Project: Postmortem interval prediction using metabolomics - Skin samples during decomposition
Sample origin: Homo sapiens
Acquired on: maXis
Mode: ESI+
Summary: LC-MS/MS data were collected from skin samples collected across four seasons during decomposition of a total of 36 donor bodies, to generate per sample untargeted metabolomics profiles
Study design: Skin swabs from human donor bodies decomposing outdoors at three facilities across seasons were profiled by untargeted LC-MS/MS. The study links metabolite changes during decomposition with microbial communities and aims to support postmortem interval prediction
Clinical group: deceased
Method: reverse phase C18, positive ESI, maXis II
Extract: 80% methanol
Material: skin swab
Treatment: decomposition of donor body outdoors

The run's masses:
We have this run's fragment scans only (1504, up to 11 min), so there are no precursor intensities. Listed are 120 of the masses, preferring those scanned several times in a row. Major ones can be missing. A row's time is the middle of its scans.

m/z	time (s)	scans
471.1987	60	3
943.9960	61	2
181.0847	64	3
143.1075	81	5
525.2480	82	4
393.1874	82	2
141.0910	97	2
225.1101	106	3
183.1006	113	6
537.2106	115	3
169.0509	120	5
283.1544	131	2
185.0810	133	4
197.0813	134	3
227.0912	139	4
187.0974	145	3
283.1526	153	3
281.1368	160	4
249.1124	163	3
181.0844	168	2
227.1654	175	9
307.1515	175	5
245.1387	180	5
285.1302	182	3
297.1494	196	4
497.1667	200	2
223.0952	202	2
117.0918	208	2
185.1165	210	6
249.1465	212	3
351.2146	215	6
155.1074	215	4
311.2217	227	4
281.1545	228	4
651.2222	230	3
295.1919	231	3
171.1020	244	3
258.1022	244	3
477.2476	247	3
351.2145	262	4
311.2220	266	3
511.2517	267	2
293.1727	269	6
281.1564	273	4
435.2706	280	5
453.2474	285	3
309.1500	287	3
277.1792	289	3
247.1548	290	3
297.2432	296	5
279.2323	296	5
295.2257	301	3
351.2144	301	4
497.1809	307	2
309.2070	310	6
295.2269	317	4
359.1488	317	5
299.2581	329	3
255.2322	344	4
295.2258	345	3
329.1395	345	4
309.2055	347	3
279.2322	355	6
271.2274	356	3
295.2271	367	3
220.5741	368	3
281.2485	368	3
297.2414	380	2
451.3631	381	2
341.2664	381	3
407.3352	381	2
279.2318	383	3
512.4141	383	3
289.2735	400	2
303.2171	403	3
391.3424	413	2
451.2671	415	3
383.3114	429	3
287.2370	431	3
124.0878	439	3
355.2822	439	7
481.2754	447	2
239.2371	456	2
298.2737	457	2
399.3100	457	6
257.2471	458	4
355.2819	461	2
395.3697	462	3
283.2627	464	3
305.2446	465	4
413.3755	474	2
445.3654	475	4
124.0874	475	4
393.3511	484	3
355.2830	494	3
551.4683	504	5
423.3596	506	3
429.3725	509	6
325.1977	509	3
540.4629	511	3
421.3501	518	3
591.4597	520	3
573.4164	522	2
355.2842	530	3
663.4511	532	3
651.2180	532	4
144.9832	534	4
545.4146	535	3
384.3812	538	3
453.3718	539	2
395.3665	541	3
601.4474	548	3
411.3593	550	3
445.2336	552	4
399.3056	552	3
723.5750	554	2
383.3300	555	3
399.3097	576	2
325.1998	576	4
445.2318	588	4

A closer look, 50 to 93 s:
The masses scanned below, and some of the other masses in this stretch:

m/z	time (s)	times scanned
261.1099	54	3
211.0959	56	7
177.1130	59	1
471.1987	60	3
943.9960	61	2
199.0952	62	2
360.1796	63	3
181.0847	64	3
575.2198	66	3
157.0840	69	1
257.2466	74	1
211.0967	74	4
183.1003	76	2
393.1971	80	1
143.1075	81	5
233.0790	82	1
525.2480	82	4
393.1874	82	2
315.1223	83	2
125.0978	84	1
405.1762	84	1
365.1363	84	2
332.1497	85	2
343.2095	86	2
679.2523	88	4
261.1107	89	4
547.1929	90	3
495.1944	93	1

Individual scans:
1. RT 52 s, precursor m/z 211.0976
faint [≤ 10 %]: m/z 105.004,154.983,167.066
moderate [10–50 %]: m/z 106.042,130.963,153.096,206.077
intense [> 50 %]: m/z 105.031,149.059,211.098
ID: Ion formula C11H15O4+; adduct and structure open. A better scan would help confirm this.

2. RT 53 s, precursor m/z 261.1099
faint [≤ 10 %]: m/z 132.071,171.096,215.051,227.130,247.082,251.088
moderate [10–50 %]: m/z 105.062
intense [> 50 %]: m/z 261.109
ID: Tentative composition C15H17O4+. A better scan would help confirm this.

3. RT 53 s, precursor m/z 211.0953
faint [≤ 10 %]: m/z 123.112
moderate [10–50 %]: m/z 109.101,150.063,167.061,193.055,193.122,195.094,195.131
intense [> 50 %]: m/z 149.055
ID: Ion formula C11H15O4+; adduct and structure open. A better scan would help confirm this. Much of the strong signal is not assigned to this ion.

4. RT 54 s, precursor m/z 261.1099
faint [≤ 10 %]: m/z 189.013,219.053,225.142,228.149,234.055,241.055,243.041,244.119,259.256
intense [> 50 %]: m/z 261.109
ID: Tentative composition C15H17O4+. A better scan would help confirm this.

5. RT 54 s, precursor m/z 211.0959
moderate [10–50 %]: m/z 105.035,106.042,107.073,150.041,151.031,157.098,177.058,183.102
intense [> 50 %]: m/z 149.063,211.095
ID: Tentative composition C11H15O4+. Much of the strong signal is not assigned to this ion.

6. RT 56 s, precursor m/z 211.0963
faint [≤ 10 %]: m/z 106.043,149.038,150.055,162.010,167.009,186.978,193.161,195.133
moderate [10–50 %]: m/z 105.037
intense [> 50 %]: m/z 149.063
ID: Ion formula C11H15O4+; adduct and structure open. A better scan would help confirm this. Much of the strong signal is not assigned to this ion.

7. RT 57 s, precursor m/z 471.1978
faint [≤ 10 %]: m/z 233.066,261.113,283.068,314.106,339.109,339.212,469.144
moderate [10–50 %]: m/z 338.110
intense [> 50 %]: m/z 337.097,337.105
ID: Likely formula C24H32O8 ([M+Na]+, ion C24H32NaO8+). A better scan would help confirm this. Confidence 0.77.
Assigned peaks: 261.113 = C15H17O4+ | 337.105 = C18H18NaO5+

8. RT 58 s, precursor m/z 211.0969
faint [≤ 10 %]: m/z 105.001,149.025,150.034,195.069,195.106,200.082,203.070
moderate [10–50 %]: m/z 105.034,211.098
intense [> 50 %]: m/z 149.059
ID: [M+H]+ of C11H14O4, probably 2-(2-Hydroxyethoxy)ethyl benzoate, O=C(OCCOCCO)c1ccccc1. Confidence 0.77. Class: Benzene and substituted derivatives. A better scan would help confirm this.
Assigned peaks: 105.034 = C7H5O+ benzoyl | 149.025 = C8H5O3+ | 149.059 = C9H9O2+ | 211.098 = precursor
Ranked candidates for C11H14O4 [M+H]+: 2-(2-Hydroxyethoxy)ethyl benzoate, O=C(OCCOCCO)c1ccccc1 0.77 | something else 0.23

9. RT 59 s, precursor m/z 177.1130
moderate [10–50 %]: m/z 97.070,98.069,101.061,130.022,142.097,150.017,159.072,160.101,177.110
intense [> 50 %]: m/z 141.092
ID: Ion formula C8H17O4+; adduct and structure open. A better scan would help confirm this.

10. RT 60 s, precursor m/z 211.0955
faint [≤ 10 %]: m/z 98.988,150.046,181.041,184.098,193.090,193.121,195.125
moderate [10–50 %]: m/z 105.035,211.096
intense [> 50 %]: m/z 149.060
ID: [M+H]+ of C11H14O4, probably 2-(2-Hydroxyethoxy)ethyl benzoate, O=C(OCCOCCO)c1ccccc1. A better scan would help confirm this. Confidence 0.77.
Assigned peaks: 149.060 = C9H9O2+ | 211.096 = precursor
Ranked candidates for C11H14O4 [M+H]+: 2-(2-Hydroxyethoxy)ethyl benzoate, O=C(OCCOCCO)c1ccccc1 0.77 | something else 0.23

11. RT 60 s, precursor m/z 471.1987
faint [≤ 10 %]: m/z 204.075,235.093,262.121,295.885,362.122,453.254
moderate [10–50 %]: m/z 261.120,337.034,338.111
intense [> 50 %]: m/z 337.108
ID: Likely formula C24H32O8 ([M+Na]+, ion C24H32NaO8+). A better scan would help confirm this. Confidence 0.76.
Assigned peaks: 235.093 = C11H16NaO4+ | 337.108 = C18H18NaO5+

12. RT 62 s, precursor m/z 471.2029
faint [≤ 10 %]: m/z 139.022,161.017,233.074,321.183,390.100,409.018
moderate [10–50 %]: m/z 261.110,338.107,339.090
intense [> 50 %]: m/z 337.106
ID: Tentative composition C24H32NaO8+. A better scan would help confirm this. Confidence 0.60.
Assigned peaks: 139.022 = C3H7O6+ | 337.106 = C18H18NaO5+

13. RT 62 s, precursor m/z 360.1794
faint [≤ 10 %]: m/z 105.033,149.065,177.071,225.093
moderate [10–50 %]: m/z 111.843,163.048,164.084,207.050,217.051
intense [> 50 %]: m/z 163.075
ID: [M+NH4]+ of C20H22O5; probably Di(propylene glycol) dibenzoate, CC(COCC(C)OC(=O)c1ccccc1)OC(=O)c1ccccc1 or a near isomer. Confidence 0.73.
Assigned peaks: 105.033 = C7H5O+ | 163.075 = C10H11O2+ | 177.071 = C14H9+ | 217.051 = C12H9O4+ | 225.093 = C15H13O2+
Ranked candidates for C20H22O5 [M+NH4]+: Di(propylene glycol) dibenzoate, CC(COCC(C)OC(=O)c1ccccc1)OC(=O)c1ccccc1 0.48 | 2-(2-benzoyloxypropoxy)propyl benzoate, CC(COC(=O)c1ccccc1)OCC(C)OC(=O)c1ccccc1 0.19 | 2-(1-benzoyloxypropan-2-yloxy)propyl benzoate, CC(COC(=O)c1ccccc1)OC(C)COC(=O)c1ccccc1 0.09 | 3-(3-benzoyloxypropoxy)propyl benzoate, O=C(OCCCOCCCOC(=O)c1ccccc1)c1ccccc1 0.06 | something else 0.18

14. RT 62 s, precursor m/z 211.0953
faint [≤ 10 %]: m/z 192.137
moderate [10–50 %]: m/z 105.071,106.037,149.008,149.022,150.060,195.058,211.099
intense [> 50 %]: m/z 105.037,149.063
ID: Ion formula C11H15O4+; adduct and structure open. A better scan would help confirm this. Much of the strong signal is not assigned to this ion.

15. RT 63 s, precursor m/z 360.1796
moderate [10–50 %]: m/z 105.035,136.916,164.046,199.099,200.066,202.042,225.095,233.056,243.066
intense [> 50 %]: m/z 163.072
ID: Tentative composition C20H26NO5+. Much of the strong signal is not assigned to this ion.

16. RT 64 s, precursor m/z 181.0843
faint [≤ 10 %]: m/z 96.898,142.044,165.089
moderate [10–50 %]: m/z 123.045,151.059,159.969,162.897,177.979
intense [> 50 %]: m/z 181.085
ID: Tentative composition C10H13O3+. A better scan would help confirm this.

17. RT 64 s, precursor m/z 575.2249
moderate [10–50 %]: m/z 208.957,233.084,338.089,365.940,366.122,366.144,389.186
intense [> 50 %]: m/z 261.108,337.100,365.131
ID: Tentative composition C31H36NaO9+. A better scan would help confirm this. Much of the strong signal is not assigned to this ion.

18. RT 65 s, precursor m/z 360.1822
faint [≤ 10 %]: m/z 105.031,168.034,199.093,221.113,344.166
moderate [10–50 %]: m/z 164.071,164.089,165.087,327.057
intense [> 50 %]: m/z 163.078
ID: Tentative composition C20H26NO5+. A better scan would help confirm this. Much of the strong signal is not assigned to this ion.

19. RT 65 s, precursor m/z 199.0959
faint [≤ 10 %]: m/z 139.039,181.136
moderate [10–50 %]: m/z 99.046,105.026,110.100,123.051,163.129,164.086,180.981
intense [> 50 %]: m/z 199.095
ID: Tentative composition C10H15O4+. A better scan would help confirm this.

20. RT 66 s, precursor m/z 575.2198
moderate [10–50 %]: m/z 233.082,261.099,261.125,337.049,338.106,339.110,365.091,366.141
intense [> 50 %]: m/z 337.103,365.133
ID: Likely formula C31H36O9 ([M+Na]+, ion C31H36NaO9+). A better scan would help confirm this. Confidence 0.74.
Assigned peaks: 233.082 = C13H13O4+ | 261.099 = C11H17O7+ | 337.103 = C18H18NaO5+ | 365.091 = C17H17O9+ | 365.133 = C20H22NaO5+

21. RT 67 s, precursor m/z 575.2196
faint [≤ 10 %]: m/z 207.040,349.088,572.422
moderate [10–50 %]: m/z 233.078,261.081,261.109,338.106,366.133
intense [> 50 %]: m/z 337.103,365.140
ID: Likely formula C31H36O9 ([M+Na]+, ion C31H36NaO9+). Confidence 0.74.
Assigned peaks: 207.040 = C12H8NaO2+ | 261.109 = C13H18NaO4+

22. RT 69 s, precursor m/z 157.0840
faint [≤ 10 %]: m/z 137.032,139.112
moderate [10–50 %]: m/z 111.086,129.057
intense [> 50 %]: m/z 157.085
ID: Tentative composition C8H13O3+. A better scan would help confirm this.

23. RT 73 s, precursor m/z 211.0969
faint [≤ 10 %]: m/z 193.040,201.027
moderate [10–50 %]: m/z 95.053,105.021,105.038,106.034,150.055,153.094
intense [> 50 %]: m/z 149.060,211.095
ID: Ion formula C11H15O4+; adduct and structure open. A better scan would help confirm this.

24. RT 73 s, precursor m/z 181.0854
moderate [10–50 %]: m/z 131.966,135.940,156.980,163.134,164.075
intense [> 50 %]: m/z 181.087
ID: Tentative composition C10H13O3+.

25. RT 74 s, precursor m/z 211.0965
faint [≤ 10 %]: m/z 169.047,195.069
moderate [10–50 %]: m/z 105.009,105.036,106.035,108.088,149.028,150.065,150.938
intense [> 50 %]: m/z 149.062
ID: Ion formula C11H15O4+; adduct and structure open. A better scan would help confirm this. Much of the strong signal is not assigned to this ion.

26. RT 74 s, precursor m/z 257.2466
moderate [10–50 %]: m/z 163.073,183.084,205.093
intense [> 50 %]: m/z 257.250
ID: Tentative composition C16H33O2+.

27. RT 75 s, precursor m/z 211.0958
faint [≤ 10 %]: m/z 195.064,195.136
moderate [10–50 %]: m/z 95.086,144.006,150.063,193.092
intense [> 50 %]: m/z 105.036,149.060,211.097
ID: [M+H]+ of C11H14O4, probably 2-(2-Hydroxyethoxy)ethyl benzoate, O=C(OCCOCCO)c1ccccc1. Confidence 0.76. Class: Benzene and substituted derivatives. A better scan would help confirm this.
Assigned peaks: 95.086 = C7H11+ | 149.060 = C9H9O2+ | 195.064 = C10H11O4+ | 211.097 = precursor
Ranked candidates for C11H14O4 [M+H]+: 2-(2-Hydroxyethoxy)ethyl benzoate, O=C(OCCOCCO)c1ccccc1 0.76 | something else 0.24

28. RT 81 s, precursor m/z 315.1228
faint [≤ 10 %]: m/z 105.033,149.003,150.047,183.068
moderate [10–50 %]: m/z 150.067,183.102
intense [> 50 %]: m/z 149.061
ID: [M+H]+ of C18H18O5, probably Diethylene glycol dibenzoate, O=C(OCCOCCOC(=O)c1ccccc1)c1ccccc1. Confidence 0.81.
Assigned peaks: 105.033 = C7H5O+ benzoyl | 149.061 = C9H9O2+ | 183.102 = C10H15O3+
Ranked candidates for C18H18O5 [M+H]+: Diethylene glycol dibenzoate, O=C(OCCOCCOC(=O)c1ccccc1)c1ccccc1 0.81 | something else 0.19

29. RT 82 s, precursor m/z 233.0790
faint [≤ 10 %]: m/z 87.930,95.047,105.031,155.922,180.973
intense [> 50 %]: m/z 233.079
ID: Ion formula C11H14NaO4+; adduct and structure open. Another ion of the same compound would help confirm this.

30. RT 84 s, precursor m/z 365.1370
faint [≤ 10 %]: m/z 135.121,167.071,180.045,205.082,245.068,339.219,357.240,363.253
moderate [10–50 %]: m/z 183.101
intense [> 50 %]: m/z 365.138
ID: Tentative composition C20H22NaO5+. A better scan would help confirm this.

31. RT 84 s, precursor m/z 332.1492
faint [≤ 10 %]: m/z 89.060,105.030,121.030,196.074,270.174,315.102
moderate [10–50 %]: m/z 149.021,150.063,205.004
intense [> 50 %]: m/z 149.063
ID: Tentative composition C18H22NO5+. A better scan would help confirm this. Much of the strong signal is not assigned to this ion.

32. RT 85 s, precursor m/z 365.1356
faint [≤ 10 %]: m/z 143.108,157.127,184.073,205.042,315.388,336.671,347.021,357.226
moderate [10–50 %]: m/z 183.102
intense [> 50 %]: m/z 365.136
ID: Tentative composition C20H22NaO5+. A better scan would help confirm this.

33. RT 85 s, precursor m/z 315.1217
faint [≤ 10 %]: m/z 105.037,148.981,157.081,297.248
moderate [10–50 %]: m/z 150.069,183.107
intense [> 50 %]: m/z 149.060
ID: Tentatively Diethylene glycol dibenzoate, O=C(OCCOCCOC(=O)c1ccccc1)c1ccccc1 (C18H18O5, [M+H]+). A better scan would help confirm this. Confidence 0.63.
Assigned peaks: 149.060 = C9H9O2+
Ranked candidates for C18H18O5 [M+H]+: Diethylene glycol dibenzoate, O=C(OCCOCCOC(=O)c1ccccc1)c1ccccc1 0.63 | something else 0.37

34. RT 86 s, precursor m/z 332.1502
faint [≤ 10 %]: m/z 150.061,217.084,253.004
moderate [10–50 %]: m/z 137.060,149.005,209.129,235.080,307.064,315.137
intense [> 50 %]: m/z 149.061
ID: Tentative composition C18H22NO5+. Confidence 0.52.
Assigned peaks: 137.060 = C8H9O2+ | 149.061 = C9H9O2+ | 217.084 = C13H13O3+

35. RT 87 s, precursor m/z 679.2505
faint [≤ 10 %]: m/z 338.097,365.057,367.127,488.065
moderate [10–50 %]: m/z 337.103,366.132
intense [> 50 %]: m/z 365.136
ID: Tentative composition C35H35N8O5S+. A better scan would help confirm this. Confidence 0.64.
Ranked candidates for C35H34N8O5S [M+H]+: [C-]#[N+]C(=Cc1cc2c(s1)-c1ccc(N(C)CCOC(=O)NCc3ccc(COc4nc(N)nc5nc[nH]c45)cc3)cc1C2(C)C)C(=O)OC 0.16 | COC(=O)C(C#N)=Cc1cc2c(s1)-c1ccc(N(C)CCOC(=O)NCc3ccc(COc4nc(N)nc5nc[nH]c45)cc3)cc1C2(C)C 0.07 | something else 0.77

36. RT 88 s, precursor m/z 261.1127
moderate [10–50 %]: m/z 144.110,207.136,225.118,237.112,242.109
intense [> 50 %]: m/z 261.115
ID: Tentative composition C15H17O4+. A better scan would help confirm this.

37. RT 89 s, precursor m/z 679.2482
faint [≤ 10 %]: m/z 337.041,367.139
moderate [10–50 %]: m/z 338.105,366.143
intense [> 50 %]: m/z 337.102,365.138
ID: Tentative composition C35H35N8O5S+. A better scan would help confirm this. Confidence 0.64.
Ranked candidates for C35H34N8O5S [M+H]+: [C-]#[N+]C(=Cc1cc2c(s1)-c1ccc(N(C)CCOC(=O)NCc3ccc(COc4nc(N)nc5nc[nH]c45)cc3)cc1C2(C)C)C(=O)OC 0.16 | COC(=O)C(C#N)=Cc1cc2c(s1)-c1ccc(N(C)CCOC(=O)NCc3ccc(COc4nc(N)nc5nc[nH]c45)cc3)cc1C2(C)C 0.07 | something else 0.77

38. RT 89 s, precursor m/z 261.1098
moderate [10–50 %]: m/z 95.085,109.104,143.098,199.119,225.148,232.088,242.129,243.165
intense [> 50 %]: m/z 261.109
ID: Tentative composition C15H17O4+. A better scan would help confirm this.

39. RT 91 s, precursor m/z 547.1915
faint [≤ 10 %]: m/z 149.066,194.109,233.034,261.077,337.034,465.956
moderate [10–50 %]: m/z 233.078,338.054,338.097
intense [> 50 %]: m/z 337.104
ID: Unassigned.

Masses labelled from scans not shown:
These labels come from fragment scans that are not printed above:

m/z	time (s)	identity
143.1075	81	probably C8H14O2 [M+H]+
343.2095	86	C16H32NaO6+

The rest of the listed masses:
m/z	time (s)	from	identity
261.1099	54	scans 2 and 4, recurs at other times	tentatively C15H17O4+ (perhaps background, or a peak's tail)
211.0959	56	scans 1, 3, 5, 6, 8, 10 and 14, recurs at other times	likely 2-(2-Hydroxyethoxy)ethyl benzoate, C11H14O4 [M+H]+, usually a lab contaminant (perhaps background, or a peak's tail)
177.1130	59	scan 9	probably C8H17O4+
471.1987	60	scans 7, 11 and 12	probably C24H32O8 [M+Na]+
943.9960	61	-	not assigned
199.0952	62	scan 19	tentatively C10H15O4+
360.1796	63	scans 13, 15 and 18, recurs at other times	likely Di(propylene glycol) dibenzoate or an isomer, C20H22O5 [M+NH4]+, usually a lab contaminant (perhaps background, or a peak's tail)
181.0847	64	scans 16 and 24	tentatively C10H13O3+
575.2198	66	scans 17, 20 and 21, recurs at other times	probably C31H36O9 [M+Na]+ (perhaps background, or a peak's tail)
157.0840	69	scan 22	tentatively C8H13O3+
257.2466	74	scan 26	tentatively C16H33O2+
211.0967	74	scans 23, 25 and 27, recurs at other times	likely 2-(2-Hydroxyethoxy)ethyl benzoate, C11H14O4 [M+H]+, usually a lab contaminant (perhaps background, or a peak's tail)
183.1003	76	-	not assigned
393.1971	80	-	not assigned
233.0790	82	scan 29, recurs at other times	probably C11H14NaO4+ (perhaps background, or a peak's tail)
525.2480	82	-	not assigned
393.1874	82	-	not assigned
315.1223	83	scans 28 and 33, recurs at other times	likely Diethylene glycol dibenzoate, C18H18O5 [M+H]+, usually a lab contaminant (perhaps background, or a peak's tail)
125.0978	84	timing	probably [M+H-H2O]+ of the molecule that gives 143.1075 (C8H14O2)
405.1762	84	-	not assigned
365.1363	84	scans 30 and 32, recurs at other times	tentatively C20H22NaO5+ (perhaps background, or a peak's tail)
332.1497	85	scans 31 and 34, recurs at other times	tentatively C18H22NO5+ (the spectrum may be mixed) (perhaps background, or a peak's tail)
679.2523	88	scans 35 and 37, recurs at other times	tentatively C35H35N8O5S+ (perhaps background, or a peak's tail)
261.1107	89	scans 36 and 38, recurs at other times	tentatively C15H17O4+ (perhaps background, or a peak's tail)
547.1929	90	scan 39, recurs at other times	not assigned (perhaps background, or a peak's tail)
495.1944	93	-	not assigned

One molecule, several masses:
- At 81 s, 2 masses probably come from one molecule, C8H14O2: 143.1075 [M+H]+ and 125.0978 [M+H-H2O]+.